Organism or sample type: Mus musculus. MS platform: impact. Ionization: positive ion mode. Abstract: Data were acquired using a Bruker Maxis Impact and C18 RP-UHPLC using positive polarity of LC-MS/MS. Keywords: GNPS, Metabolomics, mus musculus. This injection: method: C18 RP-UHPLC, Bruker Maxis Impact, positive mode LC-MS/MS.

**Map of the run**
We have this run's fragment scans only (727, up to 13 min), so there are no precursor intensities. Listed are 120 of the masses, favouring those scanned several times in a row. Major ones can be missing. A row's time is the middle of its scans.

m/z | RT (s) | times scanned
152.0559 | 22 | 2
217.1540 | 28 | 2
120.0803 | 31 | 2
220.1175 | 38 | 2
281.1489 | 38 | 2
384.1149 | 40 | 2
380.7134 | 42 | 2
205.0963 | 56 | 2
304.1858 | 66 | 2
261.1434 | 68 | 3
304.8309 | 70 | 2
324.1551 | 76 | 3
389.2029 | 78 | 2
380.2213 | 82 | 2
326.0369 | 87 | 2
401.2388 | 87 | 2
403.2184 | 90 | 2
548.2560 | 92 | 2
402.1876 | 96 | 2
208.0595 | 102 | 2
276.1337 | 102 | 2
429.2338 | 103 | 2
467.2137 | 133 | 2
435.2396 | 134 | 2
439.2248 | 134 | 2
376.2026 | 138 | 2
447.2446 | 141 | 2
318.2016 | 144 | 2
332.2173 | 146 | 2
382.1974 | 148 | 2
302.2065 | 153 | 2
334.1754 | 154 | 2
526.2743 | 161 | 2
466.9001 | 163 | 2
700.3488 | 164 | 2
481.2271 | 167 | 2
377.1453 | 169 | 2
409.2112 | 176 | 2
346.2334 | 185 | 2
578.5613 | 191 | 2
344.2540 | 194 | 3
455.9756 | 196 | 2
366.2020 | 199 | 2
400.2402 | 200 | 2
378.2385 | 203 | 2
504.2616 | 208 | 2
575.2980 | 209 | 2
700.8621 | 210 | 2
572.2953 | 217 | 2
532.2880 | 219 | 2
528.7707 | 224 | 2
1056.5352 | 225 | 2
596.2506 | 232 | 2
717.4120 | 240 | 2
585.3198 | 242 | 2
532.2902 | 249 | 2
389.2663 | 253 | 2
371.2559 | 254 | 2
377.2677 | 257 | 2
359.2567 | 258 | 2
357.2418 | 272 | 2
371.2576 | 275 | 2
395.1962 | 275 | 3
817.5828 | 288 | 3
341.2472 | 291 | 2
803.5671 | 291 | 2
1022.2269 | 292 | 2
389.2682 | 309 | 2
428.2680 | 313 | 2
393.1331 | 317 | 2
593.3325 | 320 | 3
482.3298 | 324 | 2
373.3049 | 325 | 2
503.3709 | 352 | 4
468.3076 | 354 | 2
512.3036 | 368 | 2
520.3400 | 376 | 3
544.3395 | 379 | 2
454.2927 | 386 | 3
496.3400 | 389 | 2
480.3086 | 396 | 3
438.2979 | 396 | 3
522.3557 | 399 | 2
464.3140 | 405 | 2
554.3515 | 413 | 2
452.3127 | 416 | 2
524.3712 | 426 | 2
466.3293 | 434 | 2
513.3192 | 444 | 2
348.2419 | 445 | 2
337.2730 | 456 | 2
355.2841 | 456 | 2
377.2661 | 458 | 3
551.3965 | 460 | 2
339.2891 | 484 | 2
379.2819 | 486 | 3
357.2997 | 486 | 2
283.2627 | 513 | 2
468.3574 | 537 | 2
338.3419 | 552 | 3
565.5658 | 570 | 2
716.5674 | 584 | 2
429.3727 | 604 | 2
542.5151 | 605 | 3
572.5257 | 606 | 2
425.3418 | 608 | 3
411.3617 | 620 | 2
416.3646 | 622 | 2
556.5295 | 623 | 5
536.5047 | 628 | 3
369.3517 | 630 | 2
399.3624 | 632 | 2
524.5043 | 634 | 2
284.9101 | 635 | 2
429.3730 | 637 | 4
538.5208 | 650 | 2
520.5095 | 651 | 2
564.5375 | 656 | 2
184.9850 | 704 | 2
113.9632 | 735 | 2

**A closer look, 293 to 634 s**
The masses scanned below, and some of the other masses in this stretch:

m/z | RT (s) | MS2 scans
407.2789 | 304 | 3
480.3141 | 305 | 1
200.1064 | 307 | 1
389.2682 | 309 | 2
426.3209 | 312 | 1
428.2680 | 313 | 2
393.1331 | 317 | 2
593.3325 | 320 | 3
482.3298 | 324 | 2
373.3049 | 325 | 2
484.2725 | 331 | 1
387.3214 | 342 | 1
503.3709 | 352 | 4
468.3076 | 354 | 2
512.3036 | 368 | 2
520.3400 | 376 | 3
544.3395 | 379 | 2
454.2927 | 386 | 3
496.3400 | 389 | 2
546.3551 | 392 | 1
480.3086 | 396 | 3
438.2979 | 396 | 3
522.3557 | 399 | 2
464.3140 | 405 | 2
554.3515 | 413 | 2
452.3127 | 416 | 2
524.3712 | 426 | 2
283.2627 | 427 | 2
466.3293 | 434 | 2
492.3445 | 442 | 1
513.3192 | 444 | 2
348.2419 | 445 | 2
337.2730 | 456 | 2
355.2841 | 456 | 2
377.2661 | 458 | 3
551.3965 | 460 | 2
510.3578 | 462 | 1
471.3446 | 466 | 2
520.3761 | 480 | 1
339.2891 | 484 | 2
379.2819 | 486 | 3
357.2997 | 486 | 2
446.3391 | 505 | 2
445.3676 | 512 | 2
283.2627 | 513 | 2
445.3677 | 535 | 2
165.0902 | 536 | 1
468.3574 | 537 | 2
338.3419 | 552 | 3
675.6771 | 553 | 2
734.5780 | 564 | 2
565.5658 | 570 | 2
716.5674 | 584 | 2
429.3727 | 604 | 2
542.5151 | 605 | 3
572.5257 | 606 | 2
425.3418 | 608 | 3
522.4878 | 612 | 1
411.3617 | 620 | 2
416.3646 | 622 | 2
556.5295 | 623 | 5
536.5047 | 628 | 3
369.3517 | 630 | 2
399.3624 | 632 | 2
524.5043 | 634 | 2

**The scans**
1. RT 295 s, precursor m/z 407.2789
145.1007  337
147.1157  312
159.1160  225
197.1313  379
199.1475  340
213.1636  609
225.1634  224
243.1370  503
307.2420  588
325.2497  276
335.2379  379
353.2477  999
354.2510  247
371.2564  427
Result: [M+H]+, C24H38O5, CC(CCC(=O)O)C1CCC2C3C(O)CC4CC(O)CCC4(C)C3CC(=O)C12C, 3-alpha-7-beta-12-keto [level 2]. (Lipids and lipid-like molecules > Steroids and steroid derivatives).
Fragment ions:
145.1007: C11H13+
147.1157: C11H15+
159.1160: C12H15+
197.1313: C15H17+
199.1475: C15H19+
213.1636: C16H21+
307.2420: C23H31+
325.2497: C23H33O+
353.2477: C24H33O2+ (3 H2O lost)
371.2564: C24H35O3+ (2 H2O lost)

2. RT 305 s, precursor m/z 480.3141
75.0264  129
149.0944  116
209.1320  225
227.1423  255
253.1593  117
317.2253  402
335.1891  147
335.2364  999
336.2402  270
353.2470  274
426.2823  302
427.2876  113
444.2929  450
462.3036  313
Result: Likely CSCCNC(=O)CCC(C)C1CCC2C3C(=O)CC4CC(O)CCC4(C)C3CC(O)C12C (C27H45NO4S, [M+H]+). Likely class: Steroids and steroid derivatives.
Fragment ions:
75.0264: C3H7S+
209.1320: C16H17+
227.1423: C16H19O+
253.1593: C18H21O+
317.2253: C24H29+
335.1891: C19H29NO2S+•
335.2364: C24H31O+
353.2470: C24H33O2+
426.2823: C27H40NOS+ (3 H2O lost)
444.2929: C27H42NO2S+ (2 H2O lost)
462.3036: C27H44NO3S+ (H2O lost)
Ranked candidates for C27H45NO4S [M+H]+:
CSCCNC(=O)CCC(C)C1CCC2C3C(=O)CC4CC(O)CCC4(C)C3CC(O)C12C: 74%
other: 26%

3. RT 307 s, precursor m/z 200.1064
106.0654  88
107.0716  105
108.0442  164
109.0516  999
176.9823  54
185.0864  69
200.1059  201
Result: [M+H]+ of C13H13NO; a weak lead is 3-(4-methylanilino)phenol, Cc1ccc(Nc2cccc(O)c2)cc1 or something close to it. Likely class: Benzene and substituted derivatives.
Fragment ions:
106.0654: C7H8N+ (C6H6O lost)
107.0716: C7H9N+•
108.0442: C6H6NO+ (C7H8 lost)
109.0516: C6H7NO+•
200.1059: precursor

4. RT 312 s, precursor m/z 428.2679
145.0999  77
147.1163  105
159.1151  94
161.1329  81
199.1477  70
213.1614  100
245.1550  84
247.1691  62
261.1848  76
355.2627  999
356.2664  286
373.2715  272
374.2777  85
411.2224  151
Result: Fragments with one fitting formula: 161.1329 C12H17+, 147.1163 C11H15+, 145.0999 C11H13+.

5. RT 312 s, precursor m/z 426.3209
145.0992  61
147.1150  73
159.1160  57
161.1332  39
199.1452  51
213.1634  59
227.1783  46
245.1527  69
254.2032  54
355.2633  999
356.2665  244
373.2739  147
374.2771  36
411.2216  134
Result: [M+NH4]+ of C24H40O5; probably cholic acid, CC(CCC(=O)O)C1CCC2C3C(O)CC4CC(O)CCC4(C)C3CC(O)C12C or a near isomer. Likely class: Steroids and steroid derivatives. This scan alone may not settle the call.
Fragment ions:
159.1160: C12H15+
213.1634: C16H21+
227.1783: C17H23+
355.2633: C24H35O2+
373.2739: C24H37O3+ (2 H2O + NH3 lost)
Ranked candidates for C24H40O5 [M+NH4]+:
cholic acid, CC(CCC(=O)O)C1CCC2C3C(O)CC4CC(O)CCC4(C)C3CC(O)C12C: 33%
Muricholic acid, CC(CCC(=O)O)C1CCC2C3C(O)C(O)C4CC(O)CCC4(C)C3CCC12C: 14%
1,3,12-Trihydroxycholan-24-oic acid, CC(CCC(=O)O)C1CCC2C3CCC4CC(O)CC(O)C4(C)C3CC(O)C12C: 4%
avicholic acid, CC(CCC(=O)O)C1C(O)CC2C3C(O)CC4CC(O)CCC4(C)C3CCC21C: 4%
6a,12a-Dihydroxylithocholic acid, CC(CCC(=O)O)C1CCC2C3CC(O)C4CC(O)CCC4(C)C3CC(O)C12C: 3%
other: 42%

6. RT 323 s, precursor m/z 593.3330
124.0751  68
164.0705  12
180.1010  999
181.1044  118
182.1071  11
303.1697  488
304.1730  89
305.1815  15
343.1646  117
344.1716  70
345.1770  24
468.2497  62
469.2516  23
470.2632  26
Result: [M+H]+ of C33H44N4O6; best candidate, uncertain: Urobilinogen, CCC1=C(C)C(Cc2[nH]c(Cc3[nH]c(CC4NC(=O)C(C)=C4CC)c(C)c3CCC(=O)O)c(CCC(=O)O)c2C)NC1=O. Likely class: Tetrapyrroles and derivatives.
Fragment ions:
124.0751: C7H10NO+
180.1010: C10H14NO2+
303.1697: C17H23N2O3+
343.1646: C19H23N2O4+
Ranked candidates for C33H44N4O6 [M+H]+:
Urobilinogen, CCC1=C(C)C(Cc2[nH]c(Cc3[nH]c(CC4NC(=O)C(C)=C4CC)c(C)c3CCC(=O)O)c(CCC(=O)O)c2C)NC1=O: 65%
CCC1=C(C)C(Cc2[nH]c(Cc3[nH]c(CC4NC(=O)C(CC)=C4C)c(C)c3CCC(=O)O)c(CCC(=O)O)c2C)NC1=O: 6%
other: 29%

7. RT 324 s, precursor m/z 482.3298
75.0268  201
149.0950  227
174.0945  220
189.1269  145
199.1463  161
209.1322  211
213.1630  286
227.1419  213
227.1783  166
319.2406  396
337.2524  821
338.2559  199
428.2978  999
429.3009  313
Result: [M+H]+ of C27H47NO4S; best candidate, uncertain: CSCCNC(=O)CCC(C)C1CCC2C3C(O)CC4CC(O)CCC4(C)C3CC(O)C12C. Likely class: Steroids and steroid derivatives.
Fragment ions:
75.0268: C3H7S+
149.0950: C10H13O+
174.0945: C8H16NOS+
189.1269: C13H17O+
199.1463: C15H19+
209.1322: C16H17+
213.1630: C16H21+
227.1419: C16H19O+
227.1783: C17H23+
319.2406: C24H31+
337.2524: C24H33O+
428.2978: C27H42NOS+ (3 H2O lost)
Ranked candidates for C27H47NO4S [M+H]+:
CSCCNC(=O)CCC(C)C1CCC2C3C(O)CC4CC(O)CCC4(C)C3CC(O)C12C: 53%
CSCCNC(=O)CCC(C)C1CCC2C3C(O)C(O)C4CC(O)CCC4(C)C3CCC12C: 9%
other: 38%

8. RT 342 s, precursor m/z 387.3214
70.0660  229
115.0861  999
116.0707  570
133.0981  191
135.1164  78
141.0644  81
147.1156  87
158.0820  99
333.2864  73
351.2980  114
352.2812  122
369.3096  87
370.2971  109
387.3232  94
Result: [M+H]+ of C21H42N2O4; a weak lead is 3-hydroxyhexadecanoyl ornithine, CCCCCCCCCCCCCC(O)CC(=O)NC(CCCN)C(=O)O or something close to it. Likely class: Carboxylic acids and derivatives.
Fragment ions:
115.0861: C5H11N2O+
116.0707: C5H10NO2+
135.1164: C10H15+
141.0644: C6H9N2O2+
147.1156: C11H15+
351.2980: C21H39N2O2+ (2 H2O lost)
352.2812: C21H38NO3+ (H2O + NH3 lost)
369.3096: C21H41N2O3+ (H2O lost)
387.3232: precursor
Ranked candidates for C21H42N2O4 [M+H]+:
3-hydroxyhexadecanoyl ornithine, CCCCCCCCCCCCCC(O)CC(=O)NC(CCCN)C(=O)O: 27%
other: 73%

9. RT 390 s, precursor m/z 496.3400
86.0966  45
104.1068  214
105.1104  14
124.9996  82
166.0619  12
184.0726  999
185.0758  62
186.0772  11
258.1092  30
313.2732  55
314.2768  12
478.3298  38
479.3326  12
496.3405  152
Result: Fragments are those of a lysophosphatidylcholine. Mass fits LPC 16:0, C24H50NO7P, as [M+H]+.
Fragment ions:
86.0966: C5H12N+
104.1068: C5H14NO+
124.9996: C2H6O4P+
184.0726: C5H15NO4P+
313.2732: C19H37O3+
496.3405: precursor

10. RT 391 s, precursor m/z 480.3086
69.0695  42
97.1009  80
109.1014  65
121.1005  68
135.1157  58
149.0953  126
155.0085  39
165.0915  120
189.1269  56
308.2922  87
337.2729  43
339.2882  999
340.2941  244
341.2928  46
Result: Fragments are those of a lysophosphatidylethanolamine. Mass fits LPE 18:1, C23H46NO7P, as [M+H]+.
Fragment ions:
69.0695: C5H9+
97.1009: C7H13+
109.1014: C8H13+
121.1005: C9H13+
135.1157: C10H15+
149.0953: C10H13O+
189.1269: C13H17O+
308.2922: C20H38NO+
337.2729: C21H37O3+
339.2882: C21H39O3+

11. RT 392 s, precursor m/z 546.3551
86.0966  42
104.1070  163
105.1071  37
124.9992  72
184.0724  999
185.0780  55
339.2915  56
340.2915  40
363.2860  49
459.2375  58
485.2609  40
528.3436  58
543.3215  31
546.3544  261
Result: Likely the lipid LPC 20:3 (C28H52NO7P, [M+H]+).
Fragment ions:
86.0966: C5H12N+
104.1070: C5H14NO+
124.9992: C2H6O4P+
184.0724: C5H15NO4P+
363.2860: C23H39O3+
528.3436: C28H51NO6P+ (H2O lost)
546.3544: precursor

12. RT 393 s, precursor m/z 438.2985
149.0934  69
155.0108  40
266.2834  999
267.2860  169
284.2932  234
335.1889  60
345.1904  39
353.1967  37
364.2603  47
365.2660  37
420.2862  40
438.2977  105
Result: [M+H]+ of C21H44NO6P. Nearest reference: LPE O-16:1; the fit is partial. Compound class: ether lysophosphatidylethanolamine.
Fragment ions:
155.0108: C3H8O5P+
266.2834: C18H36N+
284.2932: C18H38NO+
364.2603: C18H39NO4P+ (C3H6O2 lost)
420.2862: C21H43NO5P+ (H2O lost)
438.2977: precursor

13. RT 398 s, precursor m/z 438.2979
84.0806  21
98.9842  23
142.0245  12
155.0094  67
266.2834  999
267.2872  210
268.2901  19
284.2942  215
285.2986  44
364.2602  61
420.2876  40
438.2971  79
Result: LPE O-16:1, C21H44NO6P, [M+H]+ (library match). Class: ether lysophosphatidylethanolamine.
Fragment ions:
84.0806: C5H10N+
98.9842: H4O4P+
155.0094: C3H8O5P+
266.2834: C18H36N+
284.2942: C18H38NO+
364.2602: C18H39NO4P+ (C3H6O2 lost)
420.2876: C21H43NO5P+ (H2O lost)
438.2971: precursor

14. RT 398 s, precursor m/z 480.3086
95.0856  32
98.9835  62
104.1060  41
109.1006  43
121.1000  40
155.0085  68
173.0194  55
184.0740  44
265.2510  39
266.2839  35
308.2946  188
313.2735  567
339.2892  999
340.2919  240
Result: Lipid: LPE 18:1 (C23H46NO7P, [M+H]+).
Fragment ions:
98.9835: H4O4P+
109.1006: C8H13+
173.0194: C3H10O6P+
308.2946: C20H38NO+
313.2735: C19H37O3+
339.2892: C21H39O3+

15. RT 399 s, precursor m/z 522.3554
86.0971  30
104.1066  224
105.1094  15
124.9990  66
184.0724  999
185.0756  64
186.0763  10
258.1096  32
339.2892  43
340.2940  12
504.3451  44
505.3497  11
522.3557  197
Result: Lipid: LPC 18:1 (C26H52NO7P, [M+H]+).
Fragment ions:
104.1066: C5H14NO+
124.9990: C2H6O4P+
184.0724: C5H15NO4P+
339.2892: C21H39O3+
504.3451: C26H51NO6P+ (H2O lost)
522.3557: precursor

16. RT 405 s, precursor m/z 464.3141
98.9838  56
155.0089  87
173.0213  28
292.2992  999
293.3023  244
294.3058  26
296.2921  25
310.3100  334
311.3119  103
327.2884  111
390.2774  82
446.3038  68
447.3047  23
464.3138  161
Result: Ion C23H47NO6P+, likely [M+H]+ of C23H46NO6P; structure open. Likely class: Glycerophospholipids.
Fragment ions:
98.9838: H4O4P+
155.0089: C3H8O5P+
292.2992: C20H38N+
310.3100: C20H40NO+
327.2884: C20H39O3+
390.2774: C20H41NO4P+ (C3H6O2 lost)
446.3038: C23H45NO5P+ (H2O lost)
464.3138: precursor
Ranked candidates for C23H46NO6P [M+H]+:
CCCCCC=CCC=CCCCCCCCCNCCOP(=O)(O)OCC(O)CO (in silico): 14%
other: 86%

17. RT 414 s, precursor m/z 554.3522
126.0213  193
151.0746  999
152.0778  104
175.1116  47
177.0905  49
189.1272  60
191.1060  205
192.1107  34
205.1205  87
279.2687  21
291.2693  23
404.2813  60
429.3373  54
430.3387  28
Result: Ion C30H52NO6S+, likely [M+H]+ of C30H51NO6S; structure open. Likely class: Prenol lipids.
Fragment ions:
126.0213: C2H8NO3S+
151.0746: C9H11O2+
175.1116: C12H15O+
177.0905: C11H13O2+
189.1272: C13H17O+
191.1060: C12H15O2+
205.1205: C13H17O2+
404.2813: C21H42NO4S+
Ranked candidates for C30H51NO6S [M+H]+:
Cc1c(O)cc2c(c1C)OC(C)(CCCC(C)CCCC(C)CCCC(C)C(=O)NCCS(=O)(=O)O)CC2 (in silico): 20%
other: 80%

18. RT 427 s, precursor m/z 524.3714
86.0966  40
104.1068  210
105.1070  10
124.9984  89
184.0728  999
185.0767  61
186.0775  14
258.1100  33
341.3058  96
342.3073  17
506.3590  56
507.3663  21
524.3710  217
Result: LPC 18:0, C26H54NO7P, [M+H]+; lysophosphatidylcholine by its class-specific fragments.
Fragment ions:
86.0966: C5H12N+
104.1068: C5H14NO+
124.9984: C2H6O4P+
184.0728: C5H15NO4P+
506.3590: C26H53NO6P+ (H2O lost)
524.3710: precursor

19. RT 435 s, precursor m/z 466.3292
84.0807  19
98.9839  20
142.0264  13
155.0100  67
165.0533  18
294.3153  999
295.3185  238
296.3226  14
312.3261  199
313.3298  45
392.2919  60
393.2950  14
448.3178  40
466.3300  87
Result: Ion C23H49NO6P+, likely [M+H]+ of C23H48NO6P; structure open. Likely class: Glycerophospholipids.
Fragment ions:
155.0100: C3H8O5P+
294.3153: C20H40N+
312.3261: C20H42NO+
392.2919: C20H43NO4P+ (C3H6O2 lost)
466.3300: precursor
Ranked candidates for C23H48NO6P [M+H]+:
CCCCCCCCC=CCCCCCCCCNCCOP(=O)(O)OCC(O)CO (in silico): 9%
other: 91%

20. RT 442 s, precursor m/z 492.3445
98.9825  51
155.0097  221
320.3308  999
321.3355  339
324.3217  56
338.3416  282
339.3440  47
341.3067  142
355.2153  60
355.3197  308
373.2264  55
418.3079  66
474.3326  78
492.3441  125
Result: Likely the lipid LPE O-20:2 (C25H50NO6P, [M+H]+).
Fragment ions:
155.0097: C3H8O5P+
320.3308: C22H42N+
338.3416: C22H44NO+
341.3067: C24H39N+•
355.3197: C22H43O3+
418.3079: C22H45NO4P+ (C3H6O2 lost)
474.3326: C25H49NO5P+ (H2O lost)
492.3441: precursor

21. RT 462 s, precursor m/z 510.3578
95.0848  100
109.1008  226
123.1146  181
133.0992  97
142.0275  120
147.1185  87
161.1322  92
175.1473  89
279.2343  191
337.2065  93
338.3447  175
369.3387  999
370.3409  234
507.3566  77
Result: Tentative composition C25H53NO7P+.

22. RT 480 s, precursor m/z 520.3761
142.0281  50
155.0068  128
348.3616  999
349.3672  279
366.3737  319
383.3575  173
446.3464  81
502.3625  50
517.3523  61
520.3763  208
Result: Likely the lipid LPE O-22:2 (C27H54NO6P, [M+H]+).
Fragment ions:
348.3616: C24H46N+
366.3737: C24H48NO+
502.3625: C27H53NO5P+ (H2O lost)
520.3763: precursor

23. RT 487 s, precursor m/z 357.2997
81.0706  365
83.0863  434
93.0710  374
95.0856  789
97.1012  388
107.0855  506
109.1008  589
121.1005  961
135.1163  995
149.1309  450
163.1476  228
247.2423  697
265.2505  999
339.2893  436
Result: [M+H]+ of MG 18:1, C21H40O4; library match, given at the level the spectrum supports. Belongs to monoacylglycerol.
Fragment ions:
95.0856: C7H11+
97.1012: C7H13+
107.0855: C8H11+
109.1008: C8H13+
121.1005: C9H13+
135.1163: C10H15+
149.1309: C11H17+
163.1476: C12H19+
247.2423: C18H31+
265.2505: C18H33O+ (C3H8O3 lost)
339.2893: C21H39O3+ (H2O lost)

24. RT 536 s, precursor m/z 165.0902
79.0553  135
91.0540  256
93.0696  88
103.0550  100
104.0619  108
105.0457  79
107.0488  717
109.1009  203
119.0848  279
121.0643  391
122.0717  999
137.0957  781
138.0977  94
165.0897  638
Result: Ion C10H13O2+, likely [M+H]+ of C10H12O2; structure open.
Fragment ions:
91.0540: C7H7+ (C3H6O2 lost)
93.0696: C7H9+ (C3H4O2 lost)
104.0619: C8H8+•
107.0488: C7H7O+ (C3H6O lost)
109.1009: C8H13+ (C2O2 lost)
119.0848: C9H11+ (CH2O2 lost)
121.0643: C8H9O+ (C2H4O lost)
122.0717: C8H10O+•
137.0957: C9H13O+ (CO lost)
165.0897: precursor

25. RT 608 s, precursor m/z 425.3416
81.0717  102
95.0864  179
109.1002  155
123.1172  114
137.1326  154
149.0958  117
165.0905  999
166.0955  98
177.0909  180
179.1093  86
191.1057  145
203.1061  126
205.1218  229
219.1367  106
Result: [M+H]+ of C29H44O2; best candidate, uncertain: alpha-Tocotrienol, CC(C)=CCCC(C)=CCCC(C)=CCCC1(C)CCc2c(C)c(O)c(C)c(C)c2O1. Likely class: Prenol lipids.
Fragment ions:
109.1002: C8H13+
123.1172: C9H15+
137.1326: C10H17+
149.0958: C10H13O+
165.0905: C10H13O2+
177.0909: C11H13O2+
191.1057: C12H15O2+
203.1061: C13H15O2+
205.1218: C13H17O2+
219.1367: C14H19O2+
Ranked candidates for C29H44O2 [M+H]+:
alpha-Tocotrienol, CC(C)=CCCC(C)=CCCC(C)=CCCC1(C)CCc2c(C)c(O)c(C)c(C)c2O1: 62%
C=CC(=C(C)CCC=C(C)CCCC(C)C)C1(C)CCc2c(C)c(O)c(C)c(C)c2O1: 3%
other: 35%

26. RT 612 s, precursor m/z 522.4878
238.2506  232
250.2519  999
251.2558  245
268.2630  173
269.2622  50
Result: A weak lead: Cer 33:2;O2, C33H63NO3, [M+H]+.
Fragment ions:
238.2506: C16H32N+
250.2519: C17H32N+
268.2630: C17H34NO+

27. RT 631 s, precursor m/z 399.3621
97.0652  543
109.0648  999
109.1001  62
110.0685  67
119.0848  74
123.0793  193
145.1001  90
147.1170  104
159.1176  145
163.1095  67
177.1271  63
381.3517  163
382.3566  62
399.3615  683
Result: [M+H]+ of C28H46O; best candidate, uncertain: campest-4-en-3-one, CC(C)C(C)CCC(C)C1CCC2C3CCC4=CC(=O)CCC4(C)C3CCC12C. Likely class: Steroids and steroid derivatives.
Fragment ions:
97.0652: C6H9O+
109.0648: C7H9O+
109.1001: C8H13+
119.0848: C9H11+
123.0793: C8H11O+
145.1001: C11H13+
147.1170: C11H15+
177.1271: C12H17O+
381.3517: C28H45+ (H2O lost)
399.3615: precursor
Ranked candidates for C28H46O [M+H]+:
campest-4-en-3-one, CC(C)C(C)CCC(C)C1CCC2C3CCC4=CC(=O)CCC4(C)C3CCC12C: 68%
CCC(C)CCCC(C)C1CCC2C3CCC4=CC(=O)CCC4(C)C3CCC12C: 3%
other: 29%

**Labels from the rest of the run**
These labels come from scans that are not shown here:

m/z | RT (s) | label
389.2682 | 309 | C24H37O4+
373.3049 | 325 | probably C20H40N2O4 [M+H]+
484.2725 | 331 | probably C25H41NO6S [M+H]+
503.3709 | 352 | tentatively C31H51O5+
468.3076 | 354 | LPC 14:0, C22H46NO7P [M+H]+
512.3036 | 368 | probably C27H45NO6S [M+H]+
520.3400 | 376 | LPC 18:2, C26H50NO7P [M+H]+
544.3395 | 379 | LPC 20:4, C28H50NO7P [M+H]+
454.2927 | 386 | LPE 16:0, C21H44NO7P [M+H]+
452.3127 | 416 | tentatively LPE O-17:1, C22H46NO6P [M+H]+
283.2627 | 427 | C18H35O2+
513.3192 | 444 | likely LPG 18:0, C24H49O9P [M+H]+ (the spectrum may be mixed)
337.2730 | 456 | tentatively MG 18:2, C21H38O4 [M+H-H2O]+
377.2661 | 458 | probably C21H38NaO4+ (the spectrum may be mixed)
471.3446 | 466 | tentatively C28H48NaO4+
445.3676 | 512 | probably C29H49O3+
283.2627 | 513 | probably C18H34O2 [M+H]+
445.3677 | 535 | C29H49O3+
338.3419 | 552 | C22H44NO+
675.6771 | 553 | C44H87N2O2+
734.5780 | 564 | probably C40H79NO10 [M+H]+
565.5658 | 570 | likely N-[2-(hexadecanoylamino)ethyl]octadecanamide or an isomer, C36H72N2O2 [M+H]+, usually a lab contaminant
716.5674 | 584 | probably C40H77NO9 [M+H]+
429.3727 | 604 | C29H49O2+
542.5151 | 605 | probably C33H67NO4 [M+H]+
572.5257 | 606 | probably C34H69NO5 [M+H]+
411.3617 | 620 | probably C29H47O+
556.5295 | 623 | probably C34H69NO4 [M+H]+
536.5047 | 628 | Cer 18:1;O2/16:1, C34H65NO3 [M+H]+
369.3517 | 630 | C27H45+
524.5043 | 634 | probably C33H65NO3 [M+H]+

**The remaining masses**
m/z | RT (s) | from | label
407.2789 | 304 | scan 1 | putatively 3-alpha-7-beta-12-keto, C24H38O5 [M+H]+
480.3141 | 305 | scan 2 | likely CSCCNC(=O)CCC(C)C1CCC2C3C(=O)CC4CC(O)CCC4(C)C3CC(O)C12C, C27H45NO4S [M+H]+
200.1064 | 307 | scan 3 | tentatively 3-(4-methylanilino)phenol or an isomer, C13H13NO [M+H]+
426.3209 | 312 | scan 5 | likely cholic acid or an isomer, C24H40O5 [M+NH4]+
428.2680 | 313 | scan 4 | unassigned
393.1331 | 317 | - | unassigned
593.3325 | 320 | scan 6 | tentatively Urobilinogen, C33H44N4O6 [M+H]+
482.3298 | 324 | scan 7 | tentatively CSCCNC(=O)CCC(C)C1CCC2C3C(O)CC4CC(O)CCC4(C)C3CC(O)C12C, C27H47NO4S [M+H]+
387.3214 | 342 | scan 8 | tentatively 3-hydroxyhexadecanoyl ornithine or an isomer, C21H42N2O4 [M+H]+
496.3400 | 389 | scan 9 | LPC 16:0, C24H50NO7P [M+H]+
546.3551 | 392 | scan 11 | likely LPC 20:3, C28H52NO7P [M+H]+
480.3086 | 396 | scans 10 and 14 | LPE 18:1, C23H46NO7P [M+H]+
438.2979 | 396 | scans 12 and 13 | putatively LPE O-16:1, C21H44NO6P [M+H]+
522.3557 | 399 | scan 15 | LPC 18:1, C26H52NO7P [M+H]+
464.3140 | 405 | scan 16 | probably C23H46NO6P [M+H]+
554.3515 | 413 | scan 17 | probably C30H51NO6S [M+H]+
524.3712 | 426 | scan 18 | LPC 18:0, C26H54NO7P [M+H]+
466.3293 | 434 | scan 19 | probably C23H48NO6P [M+H]+
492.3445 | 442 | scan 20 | likely LPE O-20:2, C25H50NO6P [M+H]+
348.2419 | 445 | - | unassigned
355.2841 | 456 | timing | probably [M+H]+ of the molecule that gives 337.2730 (tentatively MG 18:2)
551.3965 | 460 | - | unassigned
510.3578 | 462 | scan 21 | tentatively C25H53NO7P+
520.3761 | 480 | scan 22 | likely LPE O-22:2, C27H54NO6P [M+H]+
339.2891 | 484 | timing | probably [M+H-H2O]+ of the molecule that gives 357.2997 (putatively MG 18:1)
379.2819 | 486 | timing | probably [M+Na]+ of the molecule that gives 357.2997 (putatively MG 18:1)
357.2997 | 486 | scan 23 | putatively MG 18:1, C21H40O4 [M+H]+
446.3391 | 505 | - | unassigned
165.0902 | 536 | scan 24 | probably C10H12O2 [M+H]+
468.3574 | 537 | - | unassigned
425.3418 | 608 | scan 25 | tentatively alpha-Tocotrienol, C29H44O2 [M+H]+
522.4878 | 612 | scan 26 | tentatively Cer 33:2;O2, C33H63NO3 [M+H]+
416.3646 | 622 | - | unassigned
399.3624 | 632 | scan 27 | tentatively campest-4-en-3-one, C28H46O [M+H]+

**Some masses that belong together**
- At 456 s, 2 masses probably come from one molecule, tentatively MG 18:2 (C21H38O4): 337.2730 [M+H-H2O]+ and 355.2841 [M+H]+.
- At 486 s, 3 masses probably come from one molecule, putatively MG 18:1 (C21H40O4): 357.2997 [M+H]+, 379.2819 [M+Na]+ and 339.2891 [M+H-H2O]+.